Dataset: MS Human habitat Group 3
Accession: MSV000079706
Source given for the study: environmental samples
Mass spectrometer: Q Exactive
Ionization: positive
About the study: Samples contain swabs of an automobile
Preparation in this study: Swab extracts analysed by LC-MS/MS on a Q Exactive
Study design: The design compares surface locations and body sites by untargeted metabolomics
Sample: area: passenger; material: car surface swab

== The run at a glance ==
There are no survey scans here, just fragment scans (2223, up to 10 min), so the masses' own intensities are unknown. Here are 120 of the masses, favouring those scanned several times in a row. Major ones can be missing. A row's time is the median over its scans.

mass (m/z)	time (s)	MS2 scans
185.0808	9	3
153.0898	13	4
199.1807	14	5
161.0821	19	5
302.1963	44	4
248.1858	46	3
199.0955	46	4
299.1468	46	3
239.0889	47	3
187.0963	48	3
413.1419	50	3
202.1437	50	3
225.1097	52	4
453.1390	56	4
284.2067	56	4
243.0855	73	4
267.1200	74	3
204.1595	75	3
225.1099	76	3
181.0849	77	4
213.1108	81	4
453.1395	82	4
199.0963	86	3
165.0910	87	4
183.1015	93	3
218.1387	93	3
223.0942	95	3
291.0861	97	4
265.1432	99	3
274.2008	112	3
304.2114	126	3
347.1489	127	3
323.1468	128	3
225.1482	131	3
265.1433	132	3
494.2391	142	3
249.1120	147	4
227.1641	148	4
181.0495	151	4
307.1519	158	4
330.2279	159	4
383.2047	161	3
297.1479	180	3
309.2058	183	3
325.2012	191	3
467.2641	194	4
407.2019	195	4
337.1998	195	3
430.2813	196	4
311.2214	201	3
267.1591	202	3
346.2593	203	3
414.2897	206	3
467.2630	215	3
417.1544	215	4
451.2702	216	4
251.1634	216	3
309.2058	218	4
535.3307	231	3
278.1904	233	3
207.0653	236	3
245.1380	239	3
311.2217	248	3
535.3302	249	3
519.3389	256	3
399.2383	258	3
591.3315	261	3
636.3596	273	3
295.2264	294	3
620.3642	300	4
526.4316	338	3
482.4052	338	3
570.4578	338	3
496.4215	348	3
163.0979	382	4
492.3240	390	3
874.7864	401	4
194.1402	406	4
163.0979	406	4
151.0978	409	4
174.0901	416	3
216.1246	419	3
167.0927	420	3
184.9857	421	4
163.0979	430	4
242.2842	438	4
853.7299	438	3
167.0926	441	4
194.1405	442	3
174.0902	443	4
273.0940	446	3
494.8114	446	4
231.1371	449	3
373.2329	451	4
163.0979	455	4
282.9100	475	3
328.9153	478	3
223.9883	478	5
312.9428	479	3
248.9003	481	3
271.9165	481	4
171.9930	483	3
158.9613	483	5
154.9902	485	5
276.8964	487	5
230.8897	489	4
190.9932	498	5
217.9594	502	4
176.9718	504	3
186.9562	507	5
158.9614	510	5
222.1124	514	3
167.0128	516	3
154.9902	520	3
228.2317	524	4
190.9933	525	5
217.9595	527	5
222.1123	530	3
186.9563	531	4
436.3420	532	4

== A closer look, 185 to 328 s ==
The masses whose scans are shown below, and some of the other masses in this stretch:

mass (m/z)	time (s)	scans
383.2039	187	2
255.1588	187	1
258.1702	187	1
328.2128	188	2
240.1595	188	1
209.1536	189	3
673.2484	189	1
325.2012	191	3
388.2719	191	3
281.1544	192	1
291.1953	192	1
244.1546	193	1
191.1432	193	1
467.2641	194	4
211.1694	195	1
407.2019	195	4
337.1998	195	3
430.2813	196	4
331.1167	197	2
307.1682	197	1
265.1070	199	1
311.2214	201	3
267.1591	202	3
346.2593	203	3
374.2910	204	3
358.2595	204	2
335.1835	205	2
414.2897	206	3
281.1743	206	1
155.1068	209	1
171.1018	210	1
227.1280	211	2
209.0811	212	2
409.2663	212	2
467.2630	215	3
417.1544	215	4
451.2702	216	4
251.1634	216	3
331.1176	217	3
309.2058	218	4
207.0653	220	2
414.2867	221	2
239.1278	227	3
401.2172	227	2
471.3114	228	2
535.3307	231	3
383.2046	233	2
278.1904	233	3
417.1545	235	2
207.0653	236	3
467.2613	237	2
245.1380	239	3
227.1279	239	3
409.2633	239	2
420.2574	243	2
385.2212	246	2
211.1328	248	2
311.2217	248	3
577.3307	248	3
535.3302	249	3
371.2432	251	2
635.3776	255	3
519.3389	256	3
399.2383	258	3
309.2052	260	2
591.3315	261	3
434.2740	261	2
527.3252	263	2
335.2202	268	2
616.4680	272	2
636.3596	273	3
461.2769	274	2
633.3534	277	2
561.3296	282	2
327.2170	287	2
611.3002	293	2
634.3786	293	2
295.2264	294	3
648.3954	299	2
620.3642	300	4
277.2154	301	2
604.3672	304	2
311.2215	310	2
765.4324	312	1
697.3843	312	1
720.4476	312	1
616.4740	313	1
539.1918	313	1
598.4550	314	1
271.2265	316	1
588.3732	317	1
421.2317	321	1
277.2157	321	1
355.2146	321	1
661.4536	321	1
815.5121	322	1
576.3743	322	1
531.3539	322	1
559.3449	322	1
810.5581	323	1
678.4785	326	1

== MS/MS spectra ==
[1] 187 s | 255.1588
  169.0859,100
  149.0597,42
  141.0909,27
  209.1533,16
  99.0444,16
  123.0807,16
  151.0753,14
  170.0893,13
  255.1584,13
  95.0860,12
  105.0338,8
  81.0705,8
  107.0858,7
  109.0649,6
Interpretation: The ion is C14H23O4+. Estimated probability 0.99.
Annotated peaks: 255.1584: C14H23O4+ precursor; 209.1533: C13H21O2+; 169.0859: C9H13O3+; 151.0753: C9H11O2+; 141.0909: C8H13O2+; 109.0649: C7H9O+; 107.0858: C8H11+; 105.0338: C7H5O+; 99.0444: C5H7O2+; 95.0860: C7H11+; 81.0705: C6H9+

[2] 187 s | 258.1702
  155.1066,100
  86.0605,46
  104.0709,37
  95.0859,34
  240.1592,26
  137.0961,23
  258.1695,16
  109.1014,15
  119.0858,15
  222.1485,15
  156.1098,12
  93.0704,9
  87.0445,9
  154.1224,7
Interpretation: Likely formula C13H23NO4 ([M+H]+, ion C13H24NO4+). Estimated probability 0.89.
Annotated peaks: 258.1695: C13H24NO4+ precursor; 240.1592: C13H22NO3+; 222.1485: C13H20NO2+; 155.1066: C9H15O2+; 154.1224: C9H16NO+; 137.0961: C9H13O+; 119.0858: C9H11+; 109.1014: C8H13+; 104.0709: C4H10NO2+; 95.0859: C7H11+; 93.0704: C7H9+; 87.0445: C4H7O2+; 86.0605: C4H8NO+

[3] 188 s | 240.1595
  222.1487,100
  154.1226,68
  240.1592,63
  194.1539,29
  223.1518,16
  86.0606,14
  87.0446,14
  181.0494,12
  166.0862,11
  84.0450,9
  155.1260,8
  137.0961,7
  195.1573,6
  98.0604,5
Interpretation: Appears at about the same time as scan 2, and together they fit one molecule, C13H23NO4, as [M+H]+ there and [M+H-H2O]+ here. So this ion is probably C13H22NO3+.
Annotated peaks: 240.1592: C13H22NO3+ precursor; 222.1487: C13H20NO2+; 194.1539: C12H20NO+; 166.0862: C9H12NO2+; 154.1226: C9H16NO+; 137.0961: C9H13O+; 98.0604: C5H8NO+; 87.0446: C4H7O2+; 86.0606: C4H8NO+; 84.0450: C4H6NO+

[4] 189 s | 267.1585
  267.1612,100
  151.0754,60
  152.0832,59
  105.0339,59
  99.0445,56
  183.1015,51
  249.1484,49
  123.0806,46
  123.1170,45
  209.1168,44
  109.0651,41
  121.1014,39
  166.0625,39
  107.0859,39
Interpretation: The ion is C15H23O4+. Estimated probability 0.99.
Annotated peaks: 267.1612: C15H23O4+ precursor; 249.1484: C15H21O3+; 209.1168: C12H17O3+; 183.1015: C10H15O3+; 166.0625: C9H10O3+•; 152.0832: C9H12O2+•; 151.0754: C9H11O2+; 123.1170: C9H15+; 109.0651: C7H9O+; 107.0859: C8H11+; 105.0339: C7H5O+; 99.0445: C5H7O2+

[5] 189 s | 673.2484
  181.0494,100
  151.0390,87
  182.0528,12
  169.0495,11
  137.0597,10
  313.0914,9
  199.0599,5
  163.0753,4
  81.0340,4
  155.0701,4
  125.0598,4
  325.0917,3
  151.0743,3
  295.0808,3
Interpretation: The ion is C34H41O14+. Estimated probability 0.97.
Annotated peaks: 313.0914: C14H17O8+; 199.0599: C9H11O5+; 181.0494: C9H9O4+; 169.0495: C8H9O4+; 163.0753: C10H11O2+; 151.0390: C8H7O3+; 137.0597: C8H9O2+

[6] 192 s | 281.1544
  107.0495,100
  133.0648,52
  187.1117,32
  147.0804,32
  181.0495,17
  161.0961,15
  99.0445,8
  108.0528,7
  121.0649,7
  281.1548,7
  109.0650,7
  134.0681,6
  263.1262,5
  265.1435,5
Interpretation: The ion is C19H21O2+. Estimated probability 0.98.
Annotated peaks: 281.1548: C19H21O2+ precursor; 187.1117: C13H15O+; 161.0961: C11H13O+; 147.0804: C10H11O+; 133.0648: C9H9O+; 121.0649: C8H9O+; 109.0650: C7H9O+; 107.0495: C7H7O+; 99.0445: C5H7O2+

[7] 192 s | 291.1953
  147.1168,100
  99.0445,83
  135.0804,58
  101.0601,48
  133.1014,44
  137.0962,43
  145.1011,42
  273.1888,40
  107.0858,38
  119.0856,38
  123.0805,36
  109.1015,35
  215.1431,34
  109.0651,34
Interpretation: The ion is C18H27O3+. Estimated probability 1.00.
Annotated peaks: 215.1431: C15H19O+; 147.1168: C11H15+; 145.1011: C11H13+; 137.0962: C9H13O+; 133.1014: C10H13+; 119.0856: C9H11+; 109.1015: C8H13+; 109.0651: C7H9O+; 107.0858: C8H11+; 101.0601: C5H9O2+; 99.0445: C5H7O2+

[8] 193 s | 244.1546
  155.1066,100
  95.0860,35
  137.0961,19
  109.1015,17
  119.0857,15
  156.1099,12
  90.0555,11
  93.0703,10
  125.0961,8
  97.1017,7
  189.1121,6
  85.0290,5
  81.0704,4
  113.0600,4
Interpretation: The ion is C12H22NO4+. Estimated probability 1.00.
Annotated peaks: 189.1121: C9H17O4+; 155.1066: C9H15O2+; 137.0961: C9H13O+; 119.0857: C9H11+; 109.1015: C8H13+; 97.1017: C7H13+; 95.0860: C7H11+; 93.0703: C7H9+; 90.0555: C3H8NO2+; 85.0290: C4H5O2+; 81.0704: C6H9+

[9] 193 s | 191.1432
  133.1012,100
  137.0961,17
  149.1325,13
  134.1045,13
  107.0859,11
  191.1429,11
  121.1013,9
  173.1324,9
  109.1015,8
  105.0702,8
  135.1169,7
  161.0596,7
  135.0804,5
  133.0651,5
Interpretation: The ion is C13H19O+. Estimated probability 1.00.
Structure candidates, most likely first: CC1=CC(=O)CC(C)(C)C1C=CC(C)O as [M+H-H2O]+, p=0.04; 4-(2,6,6-Trimethylcyclohexa-1,3-dienyl)but-3-en-2-one, CC(=O)C=CC1=C(C)C=CCC1(C)C as [M+H]+, p=0.04; CC(=O)C=CC1C(C)=CCC(O)C1(C)C as [M+H-H2O]+, p=0.04; Megastigmatrienone, C=CC=CC1C(C)=CC(=O)CC1(C)C as [M+H]+, p=0.03; not listed, p=0.85
Annotated peaks: 191.1429: C13H19O+ precursor; 173.1324: C13H17+; 149.1325: C11H17+; 137.0961: C9H13O+; 135.1169: C10H15+; 133.1012: C10H13+; 133.0651: C9H9O+; 109.1015: C8H13+; 107.0859: C8H11+; 105.0702: C8H9+

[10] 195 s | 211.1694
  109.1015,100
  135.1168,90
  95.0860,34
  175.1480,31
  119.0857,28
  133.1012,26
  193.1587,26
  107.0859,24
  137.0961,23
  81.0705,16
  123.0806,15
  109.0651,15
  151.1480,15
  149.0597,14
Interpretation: The ion is C13H23O2+. Estimated probability 1.00.
Annotated peaks: 193.1587: C13H21O+; 175.1480: C13H19+; 151.1480: C11H19+; 137.0961: C9H13O+; 135.1168: C10H15+; 133.1012: C10H13+; 109.1015: C8H13+; 109.0651: C7H9O+; 107.0859: C8H11+; 95.0860: C7H11+; 81.0705: C6H9+

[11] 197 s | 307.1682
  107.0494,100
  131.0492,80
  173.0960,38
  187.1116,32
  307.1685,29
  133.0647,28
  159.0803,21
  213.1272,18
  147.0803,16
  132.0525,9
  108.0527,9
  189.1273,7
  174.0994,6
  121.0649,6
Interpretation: The ion is C21H23O2+. Estimated probability 0.98.
Annotated peaks: 307.1685: C21H23O2+ precursor; 213.1272: C15H17O+; 189.1273: C13H17O+; 187.1116: C13H15O+; 173.0960: C12H13O+; 159.0803: C11H11O+; 147.0803: C10H11O+; 133.0647: C9H9O+; 131.0492: C9H7O+; 121.0649: C8H9O+; 107.0494: C7H7O+

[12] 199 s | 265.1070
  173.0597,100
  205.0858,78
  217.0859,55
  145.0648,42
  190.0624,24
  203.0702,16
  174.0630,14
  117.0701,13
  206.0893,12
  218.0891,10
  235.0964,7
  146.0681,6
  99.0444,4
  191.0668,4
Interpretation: The ion is C14H17O5+. Estimated probability 1.00.
Annotated peaks: 235.0964: C13H15O4+; 217.0859: C13H13O3+; 205.0858: C12H13O3+; 203.0702: C12H11O3+; 190.0624: C11H10O3+•; 173.0597: C11H9O2+; 145.0648: C10H9O+; 117.0701: C9H9+; 99.0444: C5H7O2+

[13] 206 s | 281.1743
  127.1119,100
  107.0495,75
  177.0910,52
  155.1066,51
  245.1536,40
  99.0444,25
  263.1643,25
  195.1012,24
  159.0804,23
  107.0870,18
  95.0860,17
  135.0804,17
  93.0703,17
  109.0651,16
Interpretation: Likely formula C16H24O4 ([M+H]+, ion C16H25O4+). Estimated probability 0.95.
Annotated peaks: 263.1643: C16H23O3+; 245.1536: C16H21O2+; 195.1012: C11H15O3+; 177.0910: C11H13O2+; 155.1066: C9H15O2+; 127.1119: C8H15O+; 109.0651: C7H9O+; 107.0495: C7H7O+; 99.0444: C5H7O2+; 95.0860: C7H11+; 93.0703: C7H9+

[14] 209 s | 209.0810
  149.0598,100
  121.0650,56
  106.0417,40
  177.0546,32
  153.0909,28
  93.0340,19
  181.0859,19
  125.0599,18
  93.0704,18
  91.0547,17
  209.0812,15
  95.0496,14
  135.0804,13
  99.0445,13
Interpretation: The ion is C11H13O4+. Estimated probability 1.00.
Annotated peaks: 209.0812: C11H13O4+ precursor; 181.0859: C10H13O3+; 177.0546: C10H9O3+; 153.0909: C9H13O2+; 149.0598: C9H9O2+; 125.0599: C7H9O2+; 121.0650: C8H9O+; 106.0417: C7H6O+•; 99.0445: C5H7O2+; 95.0496: C6H7O+; 93.0704: C7H9+; 93.0340: C6H5O+; 91.0547: C7H7+

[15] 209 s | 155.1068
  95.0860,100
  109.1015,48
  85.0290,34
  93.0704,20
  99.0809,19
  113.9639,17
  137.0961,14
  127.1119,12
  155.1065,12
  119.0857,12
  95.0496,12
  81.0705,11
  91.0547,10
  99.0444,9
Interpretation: The ion is C9H15O2+. Estimated probability 1.00.
Annotated peaks: 155.1065: C9H15O2+ precursor; 137.0961: C9H13O+; 127.1119: C8H15O+; 119.0857: C9H11+; 109.1015: C8H13+; 99.0809: C6H11O+; 99.0444: C5H7O2+; 95.0860: C7H11+; 95.0496: C6H7O+; 93.0704: C7H9+; 91.0547: C7H7+; 85.0290: C4H5O2+; 81.0705: C6H9+

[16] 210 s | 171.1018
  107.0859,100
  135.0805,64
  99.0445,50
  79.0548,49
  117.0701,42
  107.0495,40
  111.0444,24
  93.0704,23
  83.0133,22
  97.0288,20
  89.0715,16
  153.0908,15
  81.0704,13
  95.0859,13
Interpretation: The ion is C9H15O3+. Estimated probability 0.99.
Annotated peaks: 153.0908: C9H13O2+; 117.0701: C9H9+; 111.0444: C6H7O2+; 107.0859: C8H11+; 107.0495: C7H7O+; 99.0445: C5H7O2+; 97.0288: C5H5O2+; 95.0859: C7H11+; 93.0704: C7H9+; 83.0133: C4H3O2+; 81.0704: C6H9+; 79.0548: C6H7+

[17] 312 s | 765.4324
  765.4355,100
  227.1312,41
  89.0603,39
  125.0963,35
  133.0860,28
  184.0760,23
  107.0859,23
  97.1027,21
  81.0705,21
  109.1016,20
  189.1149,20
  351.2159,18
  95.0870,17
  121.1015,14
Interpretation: By mass alone: 133.0860 C6H13O3+, 109.1016 C8H13+, 107.0859 C8H11+, 89.0603 C4H9O2+, 81.0705 C6H9+. No formula scored well. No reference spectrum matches.

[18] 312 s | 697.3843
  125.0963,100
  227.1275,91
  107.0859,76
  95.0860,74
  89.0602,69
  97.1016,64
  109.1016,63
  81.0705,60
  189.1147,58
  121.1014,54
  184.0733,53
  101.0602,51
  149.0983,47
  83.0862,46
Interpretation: By mass alone: 109.1016 C8H13+, 107.0859 C8H11+, 101.0602 C5H9O2+, 97.1016 C7H13+, 95.0860 C7H11+, 89.0602 C4H9O2+, 83.0862 C6H11+, 81.0705 C6H9+. No formula scored well. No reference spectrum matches.

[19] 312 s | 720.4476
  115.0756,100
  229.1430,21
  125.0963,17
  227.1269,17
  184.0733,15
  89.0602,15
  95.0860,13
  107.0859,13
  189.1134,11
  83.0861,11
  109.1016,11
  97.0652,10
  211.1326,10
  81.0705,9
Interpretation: By mass alone: 115.0756 C6H11O2+, 109.1016 C8H13+, 107.0859 C8H11+, 97.0652 C6H9O+, 95.0860 C7H11+, 89.0602 C4H9O2+, 83.0861 C6H11+, 81.0705 C6H9+. No formula scored well. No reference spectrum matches.

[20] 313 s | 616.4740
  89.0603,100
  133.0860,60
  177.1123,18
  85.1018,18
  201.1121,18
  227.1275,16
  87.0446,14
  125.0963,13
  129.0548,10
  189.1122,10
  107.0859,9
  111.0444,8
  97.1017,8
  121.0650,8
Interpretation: By mass alone: 133.0860 C6H13O3+, 129.0548 C6H9O3+, 121.0650 C8H9O+, 111.0444 C6H7O2+, 107.0859 C8H11+, 97.1017 C7H13+, 89.0603 C4H9O2+, 87.0446 C4H7O2+, 85.1018 C6H13+. No formula scored well. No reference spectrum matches.

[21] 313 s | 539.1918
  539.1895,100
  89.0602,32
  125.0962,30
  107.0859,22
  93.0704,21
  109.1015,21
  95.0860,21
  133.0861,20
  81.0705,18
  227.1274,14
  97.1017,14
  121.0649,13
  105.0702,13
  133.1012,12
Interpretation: Formula candidates: C29H31O10+, score 0.79. The first would be C29H30O10 as [M+H]+. Under C29H31O10+: assigned ions: 227.1274 C12H19O4+, 133.1012 C10H13+, 133.0861 C6H13O3+, 121.0649 C8H9O+, 109.1015 C8H13+, 107.0859 C8H11+, 105.0702 C8H9+, 97.1017 C7H13+, 95.0860 C7H11+, 93.0704 C7H9+, 89.0602 C4H9O2+, 81.0705 C6H9+. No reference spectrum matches.

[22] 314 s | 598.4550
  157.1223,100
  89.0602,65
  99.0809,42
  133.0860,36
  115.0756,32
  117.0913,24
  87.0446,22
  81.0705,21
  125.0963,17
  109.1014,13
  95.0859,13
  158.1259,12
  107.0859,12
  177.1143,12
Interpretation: By mass alone: 157.1223 C9H17O2+, 133.0860 C6H13O3+, 117.0913 C6H13O2+, 115.0756 C6H11O2+, 109.1014 C8H13+, 107.0859 C8H11+, 99.0809 C6H11O+, 95.0859 C7H11+, 89.0602 C4H9O2+, 87.0446 C4H7O2+, 81.0705 C6H9+. No formula scored well. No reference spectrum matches.

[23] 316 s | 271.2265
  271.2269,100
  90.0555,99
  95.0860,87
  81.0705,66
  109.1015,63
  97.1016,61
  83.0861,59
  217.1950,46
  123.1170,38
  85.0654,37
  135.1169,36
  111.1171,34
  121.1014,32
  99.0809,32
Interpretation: Likely formula C16H30O3 ([M+H]+, ion C16H31O3+). Estimated probability 0.87.
Annotated peaks: 271.2269: C16H31O3+ precursor; 217.1950: C16H25+; 135.1169: C10H15+; 123.1170: C9H15+; 111.1171: C8H15+; 109.1015: C8H13+; 99.0809: C6H11O+; 97.1016: C7H13+; 95.0860: C7H11+; 85.0654: C5H9O+; 83.0861: C6H11+; 81.0705: C6H9+

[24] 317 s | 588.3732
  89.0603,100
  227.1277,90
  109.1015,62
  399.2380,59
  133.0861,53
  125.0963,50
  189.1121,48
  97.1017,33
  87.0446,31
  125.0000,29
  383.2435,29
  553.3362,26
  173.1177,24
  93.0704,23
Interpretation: Ion formula probably C30H54NO10+.
Annotated peaks: 553.3362: C30H49O9+; 399.2380: C21H35O7+; 383.2435: C21H35O6+; 227.1277: C12H19O4+; 189.1121: C9H17O4+; 173.1177: C9H17O3+; 133.0861: C6H13O3+; 109.1015: C8H13+; 97.1017: C7H13+; 93.0704: C7H9+; 89.0603: C4H9O2+; 87.0446: C4H7O2+

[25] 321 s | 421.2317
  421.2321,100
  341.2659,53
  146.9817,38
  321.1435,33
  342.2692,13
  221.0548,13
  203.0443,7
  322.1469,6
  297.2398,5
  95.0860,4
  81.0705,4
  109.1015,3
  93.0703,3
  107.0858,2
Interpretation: Likely Tri(butoxyethyl)phosphate, CCCCOCCOP(=O)(OCCOCCCC)OCCOCCCC (C18H39O7P, [M+Na]+). Estimated probability 0.85.
Structure candidates for C18H39O7P [M+Na]+, most likely first: Tri(butoxyethyl)phosphate, CCCCOCCOP(=O)(OCCOCCCC)OCCOCCCC, p=0.85; not listed, p=0.15
Annotated peaks: 421.2321: C18H39NaO7P+ precursor; 341.2659: C18H38NaO4+; 321.1435: C12H27NaO6P+; 297.2398: C16H34NaO3+; 221.0548: C6H15NaO5P+; 203.0443: C6H13NaO4P+; 146.9817: C2H5NaO4P+; 109.1015: C8H13+; 95.0860: C7H11+; 93.0703: C7H9+; 81.0705: C6H9+

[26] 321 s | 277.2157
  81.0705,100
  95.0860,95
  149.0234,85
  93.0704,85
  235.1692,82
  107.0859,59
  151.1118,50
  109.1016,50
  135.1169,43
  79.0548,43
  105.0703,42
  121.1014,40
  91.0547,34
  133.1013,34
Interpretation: Neutral losses: C3H6 to 235.1692. By mass alone: 151.1118 C10H15O+, 135.1169 C10H15+, 133.1013 C10H13+, 109.1016 C8H13+, 107.0859 C8H11+, 105.0703 C8H9+, 95.0860 C7H11+, 93.0704 C7H9+, 91.0547 C7H7+, 81.0705 C6H9+, 79.0548 C6H7+. No formula scored well. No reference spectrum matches.

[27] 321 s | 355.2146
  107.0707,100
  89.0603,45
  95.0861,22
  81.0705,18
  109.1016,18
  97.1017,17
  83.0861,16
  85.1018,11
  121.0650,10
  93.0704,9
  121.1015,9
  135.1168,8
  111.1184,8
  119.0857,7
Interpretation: [M+H]+ of C16H34O6S; a weak lead is 2-(2-dodecoxyethoxy)ethyl hydrogen sulfate, CCCCCCCCCCCCOCCOCCOS(=O)(=O)O or something close to it. Estimated probability 0.53.
Annotated peaks: 135.1168: C10H15+; 121.0650: C8H9O+; 119.0857: C9H11+; 109.1016: C8H13+; 107.0707: C4H11O3+; 97.1017: C7H13+; 95.0861: C7H11+; 93.0704: C7H9+; 89.0603: C4H9O2+; 85.1018: C6H13+; 83.0861: C6H11+; 81.0705: C6H9+

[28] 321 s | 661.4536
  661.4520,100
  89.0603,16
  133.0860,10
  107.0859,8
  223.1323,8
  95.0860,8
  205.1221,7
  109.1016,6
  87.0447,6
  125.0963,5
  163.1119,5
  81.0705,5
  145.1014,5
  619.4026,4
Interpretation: Likely formula C35H64O11 ([M+H]+, ion C35H65O11+). A better scan would help confirm this. Estimated probability 0.75.
Structure candidates for C35H64O11 [M+H]+, most likely first: CCCCCCCCCc1ccc(OCCOCCOCCOCCOCCOCCOCCOCCOCCOCCO)cc1, p=0.20; CC(C)C(C)CC(C)(C)c1ccc(OCCOCCOCCOCCOCCOCCOCCOCCOCCOCCO)cc1, p=0.05; CCCCCCC(C)(C)c1ccc(OCCOCCOCCOCCOCCOCCOCCOCCOCCOCCO)cc1, p=0.03; not listed, p=0.72
Annotated peaks: 661.4520: C35H65O11+ precursor; 205.1221: C13H17O2+; 163.1119: C11H15O+; 145.1014: C11H13+; 133.0860: C6H13O3+; 109.1016: C8H13+; 107.0859: C8H11+; 95.0860: C7H11+; 89.0603: C4H9O2+; 87.0447: C4H7O2+; 81.0705: C6H9+

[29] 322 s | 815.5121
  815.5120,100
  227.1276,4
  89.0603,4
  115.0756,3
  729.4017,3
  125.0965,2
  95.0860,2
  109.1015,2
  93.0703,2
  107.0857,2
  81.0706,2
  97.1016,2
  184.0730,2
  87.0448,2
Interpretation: By mass alone: 115.0756 C6H11O2+, 109.1015 C8H13+, 107.0857 C8H11+, 97.1016 C7H13+, 95.0860 C7H11+, 93.0703 C7H9+, 89.0603 C4H9O2+, 87.0448 C4H7O2+, 81.0706 C6H9+. No formula scored well. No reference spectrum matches.

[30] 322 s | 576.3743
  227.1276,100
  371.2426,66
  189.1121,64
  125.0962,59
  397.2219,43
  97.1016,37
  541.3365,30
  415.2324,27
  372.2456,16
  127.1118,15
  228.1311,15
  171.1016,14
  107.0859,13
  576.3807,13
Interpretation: Ion formula probably C29H54NO10+.
Annotated peaks: 576.3807: C29H54NO10+ precursor; 541.3365: C29H49O9+; 415.2324: C21H35O8+; 371.2426: C20H35O6+; 227.1276: C12H19O4+; 189.1121: C9H17O4+; 171.1016: C9H15O3+; 127.1118: C8H15O+; 107.0859: C8H11+; 97.1016: C7H13+

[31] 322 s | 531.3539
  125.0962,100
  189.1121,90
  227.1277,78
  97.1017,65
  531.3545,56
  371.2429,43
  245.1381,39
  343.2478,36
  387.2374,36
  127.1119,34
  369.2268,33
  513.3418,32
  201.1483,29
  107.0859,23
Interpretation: Ion formula probably C28H51O9+.
Annotated peaks: 531.3545: C28H51O9+ precursor; 513.3418: C28H49O8+; 387.2374: C20H35O7+; 371.2429: C20H35O6+; 369.2268: C20H33O6+; 343.2478: C19H35O5+; 245.1381: C12H21O5+; 227.1277: C12H19O4+; 201.1483: C11H21O3+; 189.1121: C9H17O4+; 127.1119: C8H15O+; 107.0859: C8H11+; 97.1017: C7H13+

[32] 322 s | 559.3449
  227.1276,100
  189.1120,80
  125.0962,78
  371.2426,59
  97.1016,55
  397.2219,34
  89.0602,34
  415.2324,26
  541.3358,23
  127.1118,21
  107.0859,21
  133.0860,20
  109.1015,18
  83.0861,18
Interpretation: Ion formula probably C29H51O10+.
Annotated peaks: 415.2324: C21H35O8+; 397.2219: C21H33O7+; 371.2426: C20H35O6+; 227.1276: C12H19O4+; 189.1120: C9H17O4+; 133.0860: C6H13O3+; 127.1118: C8H15O+; 109.1015: C8H13+; 107.0859: C8H11+; 97.1016: C7H13+; 89.0602: C4H9O2+; 83.0861: C6H11+

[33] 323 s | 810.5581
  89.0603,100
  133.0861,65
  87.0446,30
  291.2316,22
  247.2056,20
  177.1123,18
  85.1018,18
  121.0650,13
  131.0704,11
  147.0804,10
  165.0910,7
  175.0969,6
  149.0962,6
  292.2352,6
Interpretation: [M+NH4]+ of C41H76O14; a weak lead is CCCCCCCCCc1ccc(OCCOCCOCCOCCOCCOCCOCCOCCOCCOCCOCCOCCOCCO)cc1 or something close to it. Estimated probability 0.52.
Structure candidates for C41H76O14 [M+NH4]+, most likely first: CCCCCCCCCc1ccc(OCCOCCOCCOCCOCCOCCOCCOCCOCCOCCOCCOCCOCCO)cc1, p=0.23; CCCCCCC(C)(C)c1ccc(OCCOCCOCCOCCOCCOCCOCCOCCOCCOCCOCCOCCOCCO)cc1, p=0.05; CCC(C)CCC(CC)c1ccc(OCCOCCOCCOCCOCCOCCOCCOCCOCCOCCOCCOCCOCCO)cc1, p=0.05; CCCCCC(C)(CC)c1ccc(OCCOCCOCCOCCOCCOCCOCCOCCOCCOCCOCCOCCOCCO)cc1, p=0.03; not listed, p=0.64
Annotated peaks: 291.2316: C19H31O2+; 247.2056: C17H27O+; 177.1123: C8H17O4+; 175.0969: C8H15O4+; 165.0910: C10H13O2+; 149.0962: C10H13O+; 147.0804: C10H11O+; 133.0861: C6H13O3+; 131.0704: C6H11O3+; 121.0650: C8H9O+; 89.0603: C4H9O2+; 87.0446: C4H7O2+; 85.1018: C6H13+

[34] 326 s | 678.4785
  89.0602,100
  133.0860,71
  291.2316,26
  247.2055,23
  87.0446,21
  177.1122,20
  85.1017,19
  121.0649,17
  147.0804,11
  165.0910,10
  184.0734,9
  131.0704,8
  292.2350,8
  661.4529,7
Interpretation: Elutes with scan 28, and the two masses fit one molecule, C35H64O11, as [M+H]+ there and [M+NH4]+ here. [M+NH4]+ of C35H64O11; a weak lead is CCCCCCCCCc1ccc(OCCOCCOCCOCCOCCOCCOCCOCCOCCOCCO)cc1 or something close to it. Estimated probability 0.52. Class: Phenol ethers.
Structure candidates for C35H64O11 [M+NH4]+, most likely first: CCCCCCCCCc1ccc(OCCOCCOCCOCCOCCOCCOCCOCCOCCOCCO)cc1, p=0.18; CCCCCCC(C)(C)c1ccc(OCCOCCOCCOCCOCCOCCOCCOCCOCCOCCO)cc1, p=0.14; CC(C)CC(C)CC(C)c1ccc(OCCOCCOCCOCCOCCOCCOCCOCCOCCOCCO)cc1, p=0.06; not listed, p=0.62
Annotated peaks: 661.4529: C35H65O11+; 291.2316: C19H31O2+; 247.2055: C17H27O+; 177.1122: C8H17O4+; 165.0910: C10H13O2+; 147.0804: C10H11O+; 133.0860: C6H13O3+; 131.0704: C6H11O3+; 121.0649: C8H9O+; 89.0602: C4H9O2+; 87.0446: C4H7O2+; 85.1017: C6H13+

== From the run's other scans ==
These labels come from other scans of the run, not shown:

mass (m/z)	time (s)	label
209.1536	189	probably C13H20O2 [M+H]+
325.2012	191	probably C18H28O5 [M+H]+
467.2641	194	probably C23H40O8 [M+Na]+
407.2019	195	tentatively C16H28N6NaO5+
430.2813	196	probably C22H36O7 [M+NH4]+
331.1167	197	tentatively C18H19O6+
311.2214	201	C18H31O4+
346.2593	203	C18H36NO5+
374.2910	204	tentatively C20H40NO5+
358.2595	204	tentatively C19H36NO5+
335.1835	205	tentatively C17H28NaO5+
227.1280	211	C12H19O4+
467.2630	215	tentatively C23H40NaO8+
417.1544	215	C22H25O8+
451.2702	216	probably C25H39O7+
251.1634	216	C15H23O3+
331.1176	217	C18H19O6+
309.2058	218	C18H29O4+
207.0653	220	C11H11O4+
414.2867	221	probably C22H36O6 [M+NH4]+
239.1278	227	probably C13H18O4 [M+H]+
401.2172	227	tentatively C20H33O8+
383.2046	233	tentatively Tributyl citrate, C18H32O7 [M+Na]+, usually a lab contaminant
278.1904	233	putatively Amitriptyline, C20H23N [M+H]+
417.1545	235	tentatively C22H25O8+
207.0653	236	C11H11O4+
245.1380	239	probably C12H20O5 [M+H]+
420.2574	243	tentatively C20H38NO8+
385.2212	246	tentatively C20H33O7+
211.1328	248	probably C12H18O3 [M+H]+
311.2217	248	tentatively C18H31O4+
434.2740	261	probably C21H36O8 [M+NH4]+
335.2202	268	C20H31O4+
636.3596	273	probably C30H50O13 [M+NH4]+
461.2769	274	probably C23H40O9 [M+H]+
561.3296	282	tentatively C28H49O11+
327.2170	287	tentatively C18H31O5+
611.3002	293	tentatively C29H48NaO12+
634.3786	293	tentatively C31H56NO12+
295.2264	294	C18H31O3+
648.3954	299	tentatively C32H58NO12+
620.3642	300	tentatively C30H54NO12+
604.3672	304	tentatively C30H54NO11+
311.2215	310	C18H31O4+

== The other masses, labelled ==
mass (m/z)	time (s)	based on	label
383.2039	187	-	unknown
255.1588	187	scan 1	C14H23O4+
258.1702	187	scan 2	probably C13H23NO4 [M+H]+
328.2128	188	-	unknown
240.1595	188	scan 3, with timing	probably [M+H-H2O]+ of the molecule that gives 258.1702 (C13H23NO4)
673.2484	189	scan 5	C34H41O14+
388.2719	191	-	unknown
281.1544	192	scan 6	C19H21O2+
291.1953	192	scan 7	C18H27O3+
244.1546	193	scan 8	C12H22NO4+
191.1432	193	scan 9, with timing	probably [M+H-H2O]+ of the molecule that gives 209.1536 (C13H20O2)
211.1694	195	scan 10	C13H23O2+
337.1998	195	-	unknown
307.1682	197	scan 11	C21H23O2+
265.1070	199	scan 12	C14H17O5+
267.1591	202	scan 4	C15H23O4+
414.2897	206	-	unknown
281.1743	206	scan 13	probably C16H24O4 [M+H]+
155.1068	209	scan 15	C9H15O2+
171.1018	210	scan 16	C9H15O3+
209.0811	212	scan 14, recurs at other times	C11H13O4+ (perhaps background, or a peak's tail)
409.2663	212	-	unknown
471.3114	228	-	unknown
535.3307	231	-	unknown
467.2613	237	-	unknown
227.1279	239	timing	probably [M+H-H2O]+ of the molecule that gives 245.1380 (C12H20O5)
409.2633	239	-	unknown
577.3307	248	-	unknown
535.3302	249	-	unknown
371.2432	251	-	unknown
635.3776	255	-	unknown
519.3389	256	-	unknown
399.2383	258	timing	probably [M+H-H2O]+ of the molecule that gives 434.2740 (C21H36O8)
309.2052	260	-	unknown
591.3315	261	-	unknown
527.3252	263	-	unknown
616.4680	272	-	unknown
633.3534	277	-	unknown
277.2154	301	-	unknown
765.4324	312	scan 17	unknown
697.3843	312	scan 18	unknown
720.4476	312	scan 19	unknown
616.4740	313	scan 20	unknown
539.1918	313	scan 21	unknown
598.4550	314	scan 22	unknown
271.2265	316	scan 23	probably C16H30O3 [M+H]+
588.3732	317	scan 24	tentatively C30H54NO10+
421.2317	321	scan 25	likely Tri(butoxyethyl)phosphate, C18H39O7P [M+Na]+, usually a lab contaminant
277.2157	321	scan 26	unknown
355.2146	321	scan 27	tentatively 2-(2-dodecoxyethoxy)ethyl hydrogen sulfate or an isomer, C16H34O6S [M+H]+, usually a lab contaminant
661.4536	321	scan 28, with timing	probably [M+H]+ of the molecule that gives 678.4785 (C35H64O11), usually a lab contaminant
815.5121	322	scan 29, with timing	probably [M+Na]+ of the molecule that gives 810.5581 (C41H76O14), usually a lab contaminant
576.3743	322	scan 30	tentatively C29H54NO10+
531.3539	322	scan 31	tentatively C28H51O9+
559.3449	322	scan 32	tentatively C29H51O10+
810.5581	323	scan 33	tentatively CCCCCCCCCc1ccc(OCCOCCOCCOCCOCCOCCOCCOCCOCCOCCOCCOCCOCCO)cc1 or an isomer, C41H76O14 [M+NH4]+, usually a lab contaminant
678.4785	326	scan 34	tentatively CCCCCCCCCc1ccc(OCCOCCOCCOCCOCCOCCOCCOCCOCCOCCO)cc1 or an isomer, C35H64O11 [M+NH4]+, usually a lab contaminant

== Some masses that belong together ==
- At 187 s, 2 masses probably come from one molecule, C13H23NO4: 258.1702 [M+H]+ and 240.1595 [M+H-H2O]+.
- At 189 s, 2 masses probably come from one molecule, C13H20O2: 209.1536 [M+H]+ and 191.1432 [M+H-H2O]+.
- At 239 s, 2 masses probably come from one molecule, C12H20O5: 245.1380 [M+H]+ and 227.1279 [M+H-H2O]+.
- At 261 s, 2 masses probably come from one molecule, C21H36O8: 434.2740 [M+NH4]+ and 399.2383 [M+H-H2O]+.
- At 323 s, 2 masses probably come from one molecule, tentatively CCCCCCCCCc1ccc(OCCOCCOCCOCCOCCOCCOCCOCCOCCOCCOCCOCCOCCO)cc1 or an isomer (C41H76O14), usually a lab contaminant: 810.5581 [M+NH4]+ and 815.5121 [M+Na]+.
- At 326 s, 2 masses probably come from one molecule, tentatively CCCCCCCCCc1ccc(OCCOCCOCCOCCOCCOCCOCCOCCOCCOCCO)cc1 or an isomer (C35H64O11), usually a lab contaminant: 678.4785 [M+NH4]+ and 661.4536 [M+H]+.